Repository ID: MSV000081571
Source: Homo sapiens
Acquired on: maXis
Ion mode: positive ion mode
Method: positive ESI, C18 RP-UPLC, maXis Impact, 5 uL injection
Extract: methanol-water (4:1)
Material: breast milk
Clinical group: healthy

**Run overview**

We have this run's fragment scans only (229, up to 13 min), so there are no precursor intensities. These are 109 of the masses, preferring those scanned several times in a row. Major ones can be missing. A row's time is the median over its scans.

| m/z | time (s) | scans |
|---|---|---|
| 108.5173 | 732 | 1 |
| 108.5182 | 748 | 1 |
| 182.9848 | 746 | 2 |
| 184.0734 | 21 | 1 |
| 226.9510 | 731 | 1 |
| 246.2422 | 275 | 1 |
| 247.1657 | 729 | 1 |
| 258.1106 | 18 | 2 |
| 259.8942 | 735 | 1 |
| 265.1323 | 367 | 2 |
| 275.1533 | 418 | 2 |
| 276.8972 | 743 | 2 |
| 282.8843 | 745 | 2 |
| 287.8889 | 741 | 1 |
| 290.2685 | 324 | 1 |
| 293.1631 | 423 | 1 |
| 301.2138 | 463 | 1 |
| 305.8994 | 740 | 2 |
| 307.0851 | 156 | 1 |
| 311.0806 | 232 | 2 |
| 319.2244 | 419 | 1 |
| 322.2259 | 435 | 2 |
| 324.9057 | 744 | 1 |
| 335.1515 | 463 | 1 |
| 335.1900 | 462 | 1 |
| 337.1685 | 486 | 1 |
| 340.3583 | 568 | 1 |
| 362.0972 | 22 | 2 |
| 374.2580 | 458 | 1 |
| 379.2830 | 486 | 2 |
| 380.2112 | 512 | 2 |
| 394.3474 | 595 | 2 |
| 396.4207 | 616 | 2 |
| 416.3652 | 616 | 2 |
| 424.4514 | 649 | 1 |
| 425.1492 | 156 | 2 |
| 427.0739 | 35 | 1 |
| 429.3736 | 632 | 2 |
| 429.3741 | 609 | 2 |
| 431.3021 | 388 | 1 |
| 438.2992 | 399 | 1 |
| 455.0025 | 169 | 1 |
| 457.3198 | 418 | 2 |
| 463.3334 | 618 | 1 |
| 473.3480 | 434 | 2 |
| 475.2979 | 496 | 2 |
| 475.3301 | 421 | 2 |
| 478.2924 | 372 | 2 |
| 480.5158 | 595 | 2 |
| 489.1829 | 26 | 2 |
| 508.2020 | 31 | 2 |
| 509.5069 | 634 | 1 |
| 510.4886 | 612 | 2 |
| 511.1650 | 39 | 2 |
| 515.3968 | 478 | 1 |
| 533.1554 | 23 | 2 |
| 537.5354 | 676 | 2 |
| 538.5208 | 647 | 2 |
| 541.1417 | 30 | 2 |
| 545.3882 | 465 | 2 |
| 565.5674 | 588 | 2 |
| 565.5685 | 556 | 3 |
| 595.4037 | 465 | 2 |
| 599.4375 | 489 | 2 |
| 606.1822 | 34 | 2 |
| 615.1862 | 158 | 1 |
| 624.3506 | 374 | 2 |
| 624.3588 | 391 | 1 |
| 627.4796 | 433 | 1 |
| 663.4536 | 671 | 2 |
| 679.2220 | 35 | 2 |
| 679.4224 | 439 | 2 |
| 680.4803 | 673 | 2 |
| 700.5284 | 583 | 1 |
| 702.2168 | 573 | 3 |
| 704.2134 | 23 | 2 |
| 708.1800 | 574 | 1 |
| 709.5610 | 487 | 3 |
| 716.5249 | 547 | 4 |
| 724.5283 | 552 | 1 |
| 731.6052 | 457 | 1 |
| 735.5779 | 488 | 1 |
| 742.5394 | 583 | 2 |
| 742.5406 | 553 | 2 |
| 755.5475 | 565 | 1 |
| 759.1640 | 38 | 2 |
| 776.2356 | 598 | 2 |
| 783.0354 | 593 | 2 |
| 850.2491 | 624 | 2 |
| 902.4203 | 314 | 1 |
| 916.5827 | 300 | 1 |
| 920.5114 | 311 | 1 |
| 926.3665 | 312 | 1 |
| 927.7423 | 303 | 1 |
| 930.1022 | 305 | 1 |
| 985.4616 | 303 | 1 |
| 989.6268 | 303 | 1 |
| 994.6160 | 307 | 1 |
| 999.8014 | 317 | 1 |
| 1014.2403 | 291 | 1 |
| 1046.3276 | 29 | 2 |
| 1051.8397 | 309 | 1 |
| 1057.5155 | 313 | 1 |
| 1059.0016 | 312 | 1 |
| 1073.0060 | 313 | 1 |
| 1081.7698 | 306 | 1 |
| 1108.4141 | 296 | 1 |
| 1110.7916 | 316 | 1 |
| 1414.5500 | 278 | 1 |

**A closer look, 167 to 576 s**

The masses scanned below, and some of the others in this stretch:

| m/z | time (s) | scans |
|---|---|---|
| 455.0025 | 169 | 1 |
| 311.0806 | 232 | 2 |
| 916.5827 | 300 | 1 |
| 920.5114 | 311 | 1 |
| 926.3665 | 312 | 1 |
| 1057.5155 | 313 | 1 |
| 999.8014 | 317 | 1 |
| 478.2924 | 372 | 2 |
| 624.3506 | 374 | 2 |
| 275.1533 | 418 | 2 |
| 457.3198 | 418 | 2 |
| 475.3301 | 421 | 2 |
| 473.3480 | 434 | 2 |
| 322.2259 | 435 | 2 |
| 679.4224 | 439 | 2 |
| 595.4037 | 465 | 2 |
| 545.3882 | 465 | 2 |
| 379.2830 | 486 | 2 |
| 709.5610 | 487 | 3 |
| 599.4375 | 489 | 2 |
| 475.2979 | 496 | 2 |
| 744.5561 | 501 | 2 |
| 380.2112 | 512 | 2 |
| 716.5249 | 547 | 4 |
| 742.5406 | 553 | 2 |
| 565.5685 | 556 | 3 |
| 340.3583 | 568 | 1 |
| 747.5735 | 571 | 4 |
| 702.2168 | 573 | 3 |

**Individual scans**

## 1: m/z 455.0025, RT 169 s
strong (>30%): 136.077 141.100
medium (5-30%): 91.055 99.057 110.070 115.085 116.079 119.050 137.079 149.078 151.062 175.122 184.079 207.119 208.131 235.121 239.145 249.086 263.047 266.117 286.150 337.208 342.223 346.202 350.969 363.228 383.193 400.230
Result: Fragments with one fitting formula: 136.077 C8H10NO+, 91.055 C7H7+. Possible markers: 136.077 (tyrosine immonium).

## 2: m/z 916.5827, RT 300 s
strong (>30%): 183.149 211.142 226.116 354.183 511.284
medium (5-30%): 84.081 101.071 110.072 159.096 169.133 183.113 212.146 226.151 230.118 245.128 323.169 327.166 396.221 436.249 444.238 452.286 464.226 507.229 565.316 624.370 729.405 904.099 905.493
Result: Fragments with one fitting formula: 101.071 C4H9N2O+, 84.081 C5H10N+.

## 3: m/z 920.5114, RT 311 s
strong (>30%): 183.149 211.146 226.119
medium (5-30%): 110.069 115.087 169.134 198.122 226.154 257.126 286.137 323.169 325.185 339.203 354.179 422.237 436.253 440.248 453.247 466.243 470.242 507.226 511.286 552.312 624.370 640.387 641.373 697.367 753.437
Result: Fragments with one fitting formula: 115.087 C5H11N2O+.

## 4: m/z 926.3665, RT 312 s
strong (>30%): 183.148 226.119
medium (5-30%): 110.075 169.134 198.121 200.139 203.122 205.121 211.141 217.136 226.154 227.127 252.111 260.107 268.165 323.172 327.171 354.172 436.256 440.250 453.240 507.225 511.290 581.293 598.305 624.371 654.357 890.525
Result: Fragments with one fitting formula: 169.134 C9H17N2O+.

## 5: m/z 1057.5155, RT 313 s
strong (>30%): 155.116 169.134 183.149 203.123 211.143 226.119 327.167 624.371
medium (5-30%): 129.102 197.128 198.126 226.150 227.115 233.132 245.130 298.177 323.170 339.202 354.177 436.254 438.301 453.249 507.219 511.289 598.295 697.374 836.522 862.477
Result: Fragments with one fitting formula: 169.134 C9H17N2O+, 129.102 C6H13N2O+.

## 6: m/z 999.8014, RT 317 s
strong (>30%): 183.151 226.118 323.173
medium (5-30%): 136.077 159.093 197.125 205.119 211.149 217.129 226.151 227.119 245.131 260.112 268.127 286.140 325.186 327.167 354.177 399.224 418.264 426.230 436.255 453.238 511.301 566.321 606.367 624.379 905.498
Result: Best ion formula, uncertain: C63H108NaO7+. Much of the strong signal is not assigned to this ion.

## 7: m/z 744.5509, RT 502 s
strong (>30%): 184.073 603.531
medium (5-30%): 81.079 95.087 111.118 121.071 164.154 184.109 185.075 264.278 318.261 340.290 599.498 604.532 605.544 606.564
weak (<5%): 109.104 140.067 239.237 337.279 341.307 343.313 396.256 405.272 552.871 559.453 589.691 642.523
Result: Best ion formula, uncertain: C41H79NO8P+.
Annotated peaks:
  184.073 = C5H15NO4P+
  184.109 = C6H19NO3P+
  239.237 = C16H31O+
  341.307 = C21H41O3+
  642.523 = C37H73NO5P+

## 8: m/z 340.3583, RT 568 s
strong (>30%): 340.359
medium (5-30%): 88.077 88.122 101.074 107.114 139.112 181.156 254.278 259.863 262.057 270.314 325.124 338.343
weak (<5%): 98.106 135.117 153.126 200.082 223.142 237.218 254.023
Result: Best ion formula, uncertain: C22H46NO+. This scan alone may not settle the call.

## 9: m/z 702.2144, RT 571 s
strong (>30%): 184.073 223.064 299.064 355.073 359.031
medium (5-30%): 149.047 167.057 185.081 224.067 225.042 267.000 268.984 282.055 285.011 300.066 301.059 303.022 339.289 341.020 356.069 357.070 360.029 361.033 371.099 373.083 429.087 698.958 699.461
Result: Likely siloxane background ion.

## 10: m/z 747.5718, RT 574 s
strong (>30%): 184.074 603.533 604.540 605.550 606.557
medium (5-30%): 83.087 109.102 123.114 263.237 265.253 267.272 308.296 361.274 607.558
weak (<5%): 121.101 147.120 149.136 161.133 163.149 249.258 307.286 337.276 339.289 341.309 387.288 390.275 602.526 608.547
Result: Best ion formula, uncertain: C41H81NO8P+. Class: Glycerophospholipids. The selected precursor is its M+1 isotope peak.

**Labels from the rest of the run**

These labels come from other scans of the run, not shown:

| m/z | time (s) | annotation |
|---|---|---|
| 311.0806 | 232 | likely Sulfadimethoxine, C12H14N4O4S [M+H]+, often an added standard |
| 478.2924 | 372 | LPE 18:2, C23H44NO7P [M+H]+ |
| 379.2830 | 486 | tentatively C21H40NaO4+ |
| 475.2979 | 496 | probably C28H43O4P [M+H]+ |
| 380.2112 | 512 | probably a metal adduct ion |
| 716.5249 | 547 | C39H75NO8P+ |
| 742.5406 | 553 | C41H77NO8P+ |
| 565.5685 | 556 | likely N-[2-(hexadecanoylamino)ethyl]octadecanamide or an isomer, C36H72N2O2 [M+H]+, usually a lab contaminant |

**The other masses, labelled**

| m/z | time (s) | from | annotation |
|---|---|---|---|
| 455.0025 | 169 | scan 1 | unassigned |
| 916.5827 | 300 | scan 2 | unassigned |
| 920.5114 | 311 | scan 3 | unassigned |
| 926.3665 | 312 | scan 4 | unassigned |
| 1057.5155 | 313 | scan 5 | unassigned |
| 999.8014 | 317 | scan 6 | tentatively C63H108NaO7+ (the spectrum may be mixed) |
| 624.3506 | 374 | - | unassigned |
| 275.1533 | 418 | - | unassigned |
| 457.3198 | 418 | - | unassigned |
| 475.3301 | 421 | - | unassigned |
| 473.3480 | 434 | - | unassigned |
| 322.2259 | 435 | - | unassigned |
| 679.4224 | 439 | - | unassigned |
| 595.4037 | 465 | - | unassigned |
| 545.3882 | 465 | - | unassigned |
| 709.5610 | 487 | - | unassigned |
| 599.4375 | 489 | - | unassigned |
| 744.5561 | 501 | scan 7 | tentatively C41H79NO8P+ |
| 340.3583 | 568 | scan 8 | tentatively C22H46NO+ |
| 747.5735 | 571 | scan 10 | perhaps an isotope peak of C41H81NO8P+ |
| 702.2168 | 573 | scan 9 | probably a siloxane background ion |